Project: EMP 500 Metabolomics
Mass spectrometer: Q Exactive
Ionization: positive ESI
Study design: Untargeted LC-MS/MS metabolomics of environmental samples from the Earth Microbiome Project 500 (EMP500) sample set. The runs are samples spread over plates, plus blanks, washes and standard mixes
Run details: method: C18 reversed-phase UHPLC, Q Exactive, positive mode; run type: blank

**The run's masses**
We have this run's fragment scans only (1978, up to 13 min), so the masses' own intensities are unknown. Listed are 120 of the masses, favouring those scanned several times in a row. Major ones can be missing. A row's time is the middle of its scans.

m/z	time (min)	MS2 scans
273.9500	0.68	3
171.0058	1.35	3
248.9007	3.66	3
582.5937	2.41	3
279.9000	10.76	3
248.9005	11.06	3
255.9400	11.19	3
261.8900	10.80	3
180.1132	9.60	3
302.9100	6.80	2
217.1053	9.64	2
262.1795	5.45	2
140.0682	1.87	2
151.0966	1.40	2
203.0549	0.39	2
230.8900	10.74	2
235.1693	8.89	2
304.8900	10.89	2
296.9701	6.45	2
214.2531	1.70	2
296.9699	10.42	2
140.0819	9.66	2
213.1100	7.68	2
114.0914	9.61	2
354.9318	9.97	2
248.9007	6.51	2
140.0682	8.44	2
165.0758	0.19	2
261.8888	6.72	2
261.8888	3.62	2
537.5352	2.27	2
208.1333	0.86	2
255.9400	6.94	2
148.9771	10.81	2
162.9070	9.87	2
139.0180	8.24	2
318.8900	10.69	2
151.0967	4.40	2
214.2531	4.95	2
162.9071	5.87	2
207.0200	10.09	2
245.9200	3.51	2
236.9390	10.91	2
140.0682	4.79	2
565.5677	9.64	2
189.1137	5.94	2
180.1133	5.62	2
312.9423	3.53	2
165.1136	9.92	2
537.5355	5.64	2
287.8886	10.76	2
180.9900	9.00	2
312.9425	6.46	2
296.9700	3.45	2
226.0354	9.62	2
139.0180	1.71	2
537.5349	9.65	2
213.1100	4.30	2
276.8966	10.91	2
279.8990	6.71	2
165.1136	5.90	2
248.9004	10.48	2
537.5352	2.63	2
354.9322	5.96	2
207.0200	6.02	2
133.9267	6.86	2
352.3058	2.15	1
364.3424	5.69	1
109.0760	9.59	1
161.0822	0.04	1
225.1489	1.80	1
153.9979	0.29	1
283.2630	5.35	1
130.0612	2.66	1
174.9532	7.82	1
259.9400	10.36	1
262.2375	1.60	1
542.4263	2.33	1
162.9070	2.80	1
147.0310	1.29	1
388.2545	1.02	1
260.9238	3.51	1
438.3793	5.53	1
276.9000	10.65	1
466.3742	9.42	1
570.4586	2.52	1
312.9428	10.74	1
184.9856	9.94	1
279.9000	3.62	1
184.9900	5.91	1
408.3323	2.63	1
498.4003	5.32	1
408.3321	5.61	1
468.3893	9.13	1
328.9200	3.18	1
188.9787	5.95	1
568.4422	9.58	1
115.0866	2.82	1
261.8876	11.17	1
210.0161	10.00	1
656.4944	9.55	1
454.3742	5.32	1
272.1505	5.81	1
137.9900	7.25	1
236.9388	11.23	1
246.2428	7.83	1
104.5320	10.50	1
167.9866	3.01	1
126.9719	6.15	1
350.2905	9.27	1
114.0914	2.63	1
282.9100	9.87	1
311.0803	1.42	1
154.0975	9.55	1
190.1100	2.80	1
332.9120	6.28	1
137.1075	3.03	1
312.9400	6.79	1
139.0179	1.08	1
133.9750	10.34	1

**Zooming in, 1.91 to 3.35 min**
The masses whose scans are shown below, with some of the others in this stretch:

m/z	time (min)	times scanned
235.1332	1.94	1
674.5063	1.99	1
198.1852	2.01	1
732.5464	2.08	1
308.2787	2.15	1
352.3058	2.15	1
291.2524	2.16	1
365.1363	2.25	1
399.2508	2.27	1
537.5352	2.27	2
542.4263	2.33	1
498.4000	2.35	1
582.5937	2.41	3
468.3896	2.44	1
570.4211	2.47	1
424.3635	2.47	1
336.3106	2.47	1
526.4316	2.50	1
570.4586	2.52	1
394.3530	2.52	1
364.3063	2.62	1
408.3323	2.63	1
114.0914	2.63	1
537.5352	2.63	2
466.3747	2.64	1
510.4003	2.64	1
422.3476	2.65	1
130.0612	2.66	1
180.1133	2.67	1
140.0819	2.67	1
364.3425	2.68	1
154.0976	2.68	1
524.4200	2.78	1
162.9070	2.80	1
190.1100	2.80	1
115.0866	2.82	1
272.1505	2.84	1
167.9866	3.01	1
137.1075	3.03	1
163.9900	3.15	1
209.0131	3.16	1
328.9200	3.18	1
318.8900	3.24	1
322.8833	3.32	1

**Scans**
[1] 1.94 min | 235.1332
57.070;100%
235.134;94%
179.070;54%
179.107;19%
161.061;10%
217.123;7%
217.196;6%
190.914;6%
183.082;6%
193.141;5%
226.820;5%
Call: Composition C14H19O3+; not identified further. Confidence 1.00.
Peak assignments:
57.070 = C4H9+
161.061 = C10H9O2+
179.070 = C10H11O3+
179.107 = C11H15O2+
217.123 = C14H17O2+
235.134 = precursor

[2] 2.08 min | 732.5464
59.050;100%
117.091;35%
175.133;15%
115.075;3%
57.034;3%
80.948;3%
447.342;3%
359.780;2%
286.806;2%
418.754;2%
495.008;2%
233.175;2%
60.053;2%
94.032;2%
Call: [M+NH4]+ of C36H74O13: PPG (12), CC(O)COC(C)COC(C)COC(C)COC(C)COC(C)COC(C)COC(C)COC(C)COC(C)COC(C)COC(C)CO. Confidence 0.95.
Peak assignments:
59.050 = C3H7O+
117.091 = C6H13O2+
175.133 = C9H19O3+
Chance of each structure for C36H74O13 [M+NH4]+:
0.95 PPG (12), CC(O)COC(C)COC(C)COC(C)COC(C)COC(C)COC(C)COC(C)COC(C)COC(C)COC(C)COC(C)CO
0.05 other

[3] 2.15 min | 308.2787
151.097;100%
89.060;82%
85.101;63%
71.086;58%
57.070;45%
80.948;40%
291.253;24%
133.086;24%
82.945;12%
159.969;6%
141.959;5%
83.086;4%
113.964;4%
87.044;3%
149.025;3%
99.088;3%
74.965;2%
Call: Ion C16H38NO4+, likely [M+NH4]+ of C16H34O4; structure open. Confidence 0.96.
Peak assignments:
57.070 = C4H9+
71.086 = C5H11+
83.086 = C6H11+
85.101 = C6H13+
151.097 = C6H15O4+
291.253 = C16H35O4+
Chance of each structure for C16H34O4 [M+NH4]+:
0.49 2-[2-(2-decoxyethoxy)ethoxy]ethanol, CCCCCCCCCCOCCOCCOCCO
0.14 2-[2-[2-(8-methylnonoxy)ethoxy]ethoxy]ethanol, CC(C)CCCCCCCOCCOCCOCCO
0.06 2-[2-[2-(3-methylnonoxy)ethoxy]ethoxy]ethanol, CCCCCCC(C)CCOCCOCCOCCO
0.04 2-[2-[2-(7-methylnonoxy)ethoxy]ethoxy]ethanol, CCC(C)CCCCCCOCCOCCOCCO
0.27 other

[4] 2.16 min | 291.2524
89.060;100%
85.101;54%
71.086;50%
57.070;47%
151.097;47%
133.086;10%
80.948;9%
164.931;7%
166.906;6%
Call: Elutes with scan 3, and together they fit one molecule, C16H34O4, as [M+NH4]+ there and [M+H]+ here. [M+H]+ of C16H34O4; probably 2-[2-(2-decoxyethoxy)ethoxy]ethanol, CCCCCCCCCCOCCOCCOCCO or a near isomer. Confidence 0.73.
Peak assignments:
57.070 = C4H9+
71.086 = C5H11+
85.101 = C6H13+
151.097 = C6H15O4+

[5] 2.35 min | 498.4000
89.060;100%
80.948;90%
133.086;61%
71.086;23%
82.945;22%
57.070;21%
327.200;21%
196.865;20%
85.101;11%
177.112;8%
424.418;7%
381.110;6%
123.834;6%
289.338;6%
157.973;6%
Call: Ion C25H56NO8+, likely [M+NH4]+ of C25H52O8; structure open. Confidence 0.96. Class: Organooxygen compounds.
Peak assignments:
57.070 = C4H9+
71.086 = C5H11+
85.101 = C6H13+
89.060 = C4H9O2+
133.086 = C6H13O3+
177.112 = C8H17O4+

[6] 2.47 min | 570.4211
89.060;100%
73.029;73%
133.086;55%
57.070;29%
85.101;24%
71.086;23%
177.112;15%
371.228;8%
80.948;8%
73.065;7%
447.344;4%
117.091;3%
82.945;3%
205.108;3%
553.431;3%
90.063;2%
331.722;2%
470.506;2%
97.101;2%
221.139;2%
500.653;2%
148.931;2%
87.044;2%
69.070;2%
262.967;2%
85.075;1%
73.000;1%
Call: Ion C28H60NO10+, likely [M+NH4]+ of C28H56O10; structure open. Confidence 0.90.
Peak assignments:
57.070 = C4H9+
71.086 = C5H11+
73.029 = C3H5O2+
73.065 = C4H9O+
85.101 = C6H13+
89.060 = C4H9O2+
133.086 = C6H13O3+
177.112 = C8H17O4+
371.228 = C16H35O9+
Chance of each structure for C28H56O10 [M+NH4]+:
0.25 CCCCCCCCCCCC(=O)OCCOCCOCCOCCOCCOCCOCCOCCO
0.75 other

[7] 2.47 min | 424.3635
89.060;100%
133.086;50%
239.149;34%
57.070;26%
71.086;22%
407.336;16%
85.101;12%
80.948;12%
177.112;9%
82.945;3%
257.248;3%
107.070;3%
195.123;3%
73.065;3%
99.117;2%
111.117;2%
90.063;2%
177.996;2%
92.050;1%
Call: [M+NH4]+ of C22H46O6: Laureth-5, CCCCCCCCCCCCOCCOCCOCCOCCOCCO, or an isomer much like it. Confidence 0.93. Class: Organooxygen compounds.
Peak assignments:
57.070 = C4H9+
71.086 = C5H11+
85.101 = C6H13+
239.149 = C10H23O6+
407.336 = C22H47O6+
Chance of each structure for C22H46O6 [M+NH4]+:
0.34 Laureth-5, CCCCCCCCCCCCOCCOCCOCCOCCOCCO
0.07 CCCCCC(C)CCCCCOCCOCCOCCOCCOCCO
0.06 CCCCCCCCC(C)CCOCCOCCOCCOCCOCCO
0.03 CCCCCCC(C)CCCCOCCOCCOCCOCCOCCO
0.50 other

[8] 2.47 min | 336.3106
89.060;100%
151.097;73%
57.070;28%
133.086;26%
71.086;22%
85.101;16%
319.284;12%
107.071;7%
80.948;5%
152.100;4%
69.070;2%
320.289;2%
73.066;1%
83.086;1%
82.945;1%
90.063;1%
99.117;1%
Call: [M+NH4]+ of C18H38O4: Triethylene Glycol Monododecyl Ether, CCCCCCCCCCCCOCCOCCOCCO, or an isomer much like it. Confidence 0.92. Class: Organooxygen compounds.
Peak assignments:
57.070 = C4H9+
71.086 = C5H11+
85.101 = C6H13+
107.071 = C4H11O3+
151.097 = C6H15O4+
319.284 = C18H39O4+
Chance of each structure for C18H38O4 [M+NH4]+:
0.35 Triethylene Glycol Monododecyl Ether, CCCCCCCCCCCCOCCOCCOCCO
0.06 2-[2-[2-(10-methylundecoxy)ethoxy]ethoxy]ethanol, CC(C)CCCCCCCCCOCCOCCOCCO
0.05 2-[2-[2-(3-methylundecoxy)ethoxy]ethoxy]ethanol, CCCCCCCCC(C)CCOCCOCCOCCO
0.04 2-[2-[2-(9-methylundecoxy)ethoxy]ethoxy]ethanol, CCC(C)CCCCCCCCOCCOCCOCCO
0.03 2-[2-[2-(5-methylundecoxy)ethoxy]ethoxy]ethanol, CCCCCCC(C)CCCCOCCOCCOCCO
0.47 other

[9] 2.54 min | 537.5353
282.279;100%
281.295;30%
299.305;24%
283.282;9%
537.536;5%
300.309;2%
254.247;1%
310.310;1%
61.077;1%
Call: Ion C34H69N2O2+, likely [M+H]+ of C34H68N2O2; structure open. Confidence 1.00. Class: Fatty Acyls.
Peak assignments:
281.295 = C18H37N2+
282.279 = C18H36NO+
299.305 = C18H39N2O+
537.536 = precursor
Chance of each structure for C34H68N2O2 [M+H]+:
0.52 N-[2-(hexadecanoylamino)ethyl]hexadecanamide, CCCCCCCCCCCCCCCC(=O)NCCNC(=O)CCCCCCCCCCCCCCC
0.48 other

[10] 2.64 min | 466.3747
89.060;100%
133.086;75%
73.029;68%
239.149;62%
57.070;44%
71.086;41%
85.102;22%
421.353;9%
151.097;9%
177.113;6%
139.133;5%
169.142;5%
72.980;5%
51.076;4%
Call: Ion C24H52NO7+, likely [M+NH4]+ of C24H48O7; structure open. Confidence 0.90. Class: Carboxylic acids and derivatives.
Peak assignments:
57.070 = C4H9+
71.086 = C5H11+
73.029 = C3H5O2+
85.102 = C6H13+
151.097 = C6H15O4+
239.149 = C10H23O6+
421.353 = C23H49O6+
Chance of each structure for C24H48O7 [M+NH4]+:
0.07 CCCCCCCCCCCCCC(=O)OCCOCCOCCOCCOCCO
0.07 CCCCCCCCCCCCCOCCOCCOCCOCCOCCOC=O (in silico)
0.04 CCCCCCCCCCCCOCCOCCOCCOCCOCCOC(C)=O
0.82 other

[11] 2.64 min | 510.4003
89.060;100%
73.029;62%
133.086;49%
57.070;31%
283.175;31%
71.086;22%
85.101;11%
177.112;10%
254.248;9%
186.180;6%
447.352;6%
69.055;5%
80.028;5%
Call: Ion C26H56NO8+, likely [M+NH4]+ of C26H52O8; structure open. Confidence 0.97. Class: Carboxylic acids and derivatives.
Peak assignments:
57.070 = C4H9+
71.086 = C5H11+
73.029 = C3H5O2+
85.101 = C6H13+
89.060 = C4H9O2+
133.086 = C6H13O3+
177.112 = C8H17O4+
254.248 = C16H32NO+
283.175 = C12H27O7+
Chance of each structure for C26H52O8 [M+NH4]+:
0.05 CCCCCCCCCCCCCOCCOCCOCCOCCOCCOCCOC=O (in silico)
0.05 CCCCCCCCCCCCCC(=O)OCCOCCOCCOCCOCCOCCO
0.90 other

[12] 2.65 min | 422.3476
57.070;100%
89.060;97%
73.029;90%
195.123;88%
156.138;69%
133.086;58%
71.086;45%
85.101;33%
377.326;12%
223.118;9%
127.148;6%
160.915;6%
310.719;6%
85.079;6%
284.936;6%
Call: Composition C22H48NO6+; not identified further. Confidence 0.96. Class: Carboxylic acids and derivatives.
Peak assignments:
57.070 = C4H9+
71.086 = C5H11+
73.029 = C3H5O2+
85.101 = C6H13+
127.148 = C9H19+
156.138 = C9H18NO+
195.123 = C8H19O5+
223.118 = C9H19O6+
377.326 = C21H45O5+

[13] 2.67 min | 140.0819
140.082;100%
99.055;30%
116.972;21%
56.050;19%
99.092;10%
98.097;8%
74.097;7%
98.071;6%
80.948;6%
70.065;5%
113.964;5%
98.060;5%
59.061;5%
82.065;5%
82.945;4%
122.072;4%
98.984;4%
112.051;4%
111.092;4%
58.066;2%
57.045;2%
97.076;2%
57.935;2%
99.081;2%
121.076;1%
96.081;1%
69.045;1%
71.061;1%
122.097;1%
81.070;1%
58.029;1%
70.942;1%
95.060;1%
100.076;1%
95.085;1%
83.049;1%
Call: Composition C6H10N3O+; not identified further. Confidence 0.99.
Peak assignments:
56.050 = C3H6N+
57.045 = C2H5N2+
58.066 = C3H8N+
59.061 = C2H7N2+
69.045 = C3H5N2+
70.065 = C4H8N+
71.061 = C3H7N2+
82.065 = C5H8N+
97.076 = C5H9N2+
98.060 = C5H8NO+
98.071 = C4H8N3+
99.055 = C4H7N2O+
112.051 = C4H6N3O+
122.072 = C6H8N3+
140.082 = precursor

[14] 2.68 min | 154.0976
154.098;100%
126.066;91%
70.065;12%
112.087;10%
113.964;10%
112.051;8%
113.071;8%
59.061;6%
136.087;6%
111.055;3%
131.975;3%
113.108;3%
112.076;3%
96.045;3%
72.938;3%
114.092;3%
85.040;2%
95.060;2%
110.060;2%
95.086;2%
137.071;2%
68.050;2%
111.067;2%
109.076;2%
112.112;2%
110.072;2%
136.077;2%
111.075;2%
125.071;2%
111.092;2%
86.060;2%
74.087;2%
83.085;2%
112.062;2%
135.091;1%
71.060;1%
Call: Composition C7H12N3O+; not identified further. Confidence 1.00.
Peak assignments:
59.061 = C2H7N2+
70.065 = C4H8N+
112.051 = C4H6N3O+
112.087 = C5H10N3+
113.071 = C5H9N2O+
126.066 = C5H8N3O+
136.087 = C7H10N3+
154.098 = precursor

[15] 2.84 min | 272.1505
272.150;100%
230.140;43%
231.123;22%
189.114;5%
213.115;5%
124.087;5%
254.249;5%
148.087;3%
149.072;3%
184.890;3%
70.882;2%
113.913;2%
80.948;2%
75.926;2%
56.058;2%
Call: Composition C14H18N5O+; not identified further. This ion alone may not settle the call. Confidence 0.95.
Peak assignments:
124.087 = C6H10N3+
148.087 = C8H10N3+
149.072 = C8H9N2O+
189.114 = C10H13N4+
230.140 = C12H16N5+
231.123 = C12H15N4O+
272.150 = precursor

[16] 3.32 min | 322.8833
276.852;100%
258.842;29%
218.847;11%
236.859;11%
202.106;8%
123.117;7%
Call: Likely inorganic or metal-containing ion. Confidence 0.80.

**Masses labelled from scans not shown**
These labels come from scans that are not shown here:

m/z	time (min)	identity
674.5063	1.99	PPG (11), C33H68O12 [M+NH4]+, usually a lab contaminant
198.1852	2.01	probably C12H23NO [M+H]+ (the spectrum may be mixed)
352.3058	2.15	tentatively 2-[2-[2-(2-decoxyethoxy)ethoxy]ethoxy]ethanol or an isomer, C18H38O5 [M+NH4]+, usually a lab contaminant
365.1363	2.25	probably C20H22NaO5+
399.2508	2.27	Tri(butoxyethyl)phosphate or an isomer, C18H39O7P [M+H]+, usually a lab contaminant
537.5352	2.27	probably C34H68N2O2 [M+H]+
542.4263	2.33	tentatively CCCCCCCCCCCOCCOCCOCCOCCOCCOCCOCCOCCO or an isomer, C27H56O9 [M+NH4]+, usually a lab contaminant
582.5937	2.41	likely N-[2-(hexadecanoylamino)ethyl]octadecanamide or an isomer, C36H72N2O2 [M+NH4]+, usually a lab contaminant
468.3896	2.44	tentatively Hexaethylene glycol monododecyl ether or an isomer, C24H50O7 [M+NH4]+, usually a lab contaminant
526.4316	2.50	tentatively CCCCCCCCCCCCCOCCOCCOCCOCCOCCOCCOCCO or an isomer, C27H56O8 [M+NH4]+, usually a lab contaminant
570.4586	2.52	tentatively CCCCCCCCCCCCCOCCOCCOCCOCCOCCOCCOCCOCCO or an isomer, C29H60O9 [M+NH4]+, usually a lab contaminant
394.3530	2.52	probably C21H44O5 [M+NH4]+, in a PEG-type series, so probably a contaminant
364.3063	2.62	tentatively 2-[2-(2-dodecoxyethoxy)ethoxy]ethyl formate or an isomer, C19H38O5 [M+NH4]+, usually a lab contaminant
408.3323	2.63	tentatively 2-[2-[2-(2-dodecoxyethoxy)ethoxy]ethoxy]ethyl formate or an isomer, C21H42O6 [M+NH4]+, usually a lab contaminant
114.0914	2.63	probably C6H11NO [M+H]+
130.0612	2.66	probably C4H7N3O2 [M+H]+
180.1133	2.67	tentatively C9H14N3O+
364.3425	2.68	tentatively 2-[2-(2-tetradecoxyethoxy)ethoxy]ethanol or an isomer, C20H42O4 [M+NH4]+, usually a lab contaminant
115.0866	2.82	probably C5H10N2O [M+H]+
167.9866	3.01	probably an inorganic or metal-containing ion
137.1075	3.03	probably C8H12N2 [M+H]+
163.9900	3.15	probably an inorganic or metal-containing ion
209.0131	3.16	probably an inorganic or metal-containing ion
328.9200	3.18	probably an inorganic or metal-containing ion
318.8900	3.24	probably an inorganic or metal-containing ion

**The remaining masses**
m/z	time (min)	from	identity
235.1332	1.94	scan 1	C14H19O3+
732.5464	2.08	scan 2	PPG (12), C36H74O13 [M+NH4]+, usually a lab contaminant
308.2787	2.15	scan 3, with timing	probably [M+NH4]+ of the molecule that gives 291.2524 (likely 2-[2-(2-decoxyethoxy)ethoxy]ethanol or an isomer), usually a lab contaminant
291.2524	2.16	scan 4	likely 2-[2-(2-decoxyethoxy)ethoxy]ethanol or an isomer, C16H34O4 [M+H]+, usually a lab contaminant
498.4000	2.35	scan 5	probably C25H52O8 [M+NH4]+, in a PEG-type series, so probably a contaminant
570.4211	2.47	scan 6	probably C28H56O10 [M+NH4]+
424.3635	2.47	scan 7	Laureth-5 or an isomer, C22H46O6 [M+NH4]+, usually a lab contaminant
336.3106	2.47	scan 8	Triethylene Glycol Monododecyl Ether or an isomer, C18H38O4 [M+NH4]+, usually a lab contaminant
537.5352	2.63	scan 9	probably C34H68N2O2 [M+H]+
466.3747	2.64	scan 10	probably C24H48O7 [M+NH4]+
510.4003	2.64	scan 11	probably C26H52O8 [M+NH4]+
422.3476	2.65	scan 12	C22H48NO6+
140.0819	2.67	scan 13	C6H10N3O+
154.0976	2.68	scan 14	C7H12N3O+
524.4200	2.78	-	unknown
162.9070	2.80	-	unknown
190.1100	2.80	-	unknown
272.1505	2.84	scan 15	probably C14H18N5O+
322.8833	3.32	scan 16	probably an inorganic or metal-containing ion

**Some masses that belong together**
- At 2.16 min, 2 masses probably come from one molecule, likely 2-[2-(2-decoxyethoxy)ethoxy]ethanol or an isomer (C16H34O4), usually a lab contaminant: 291.2524 [M+H]+ and 308.2787 [M+NH4]+.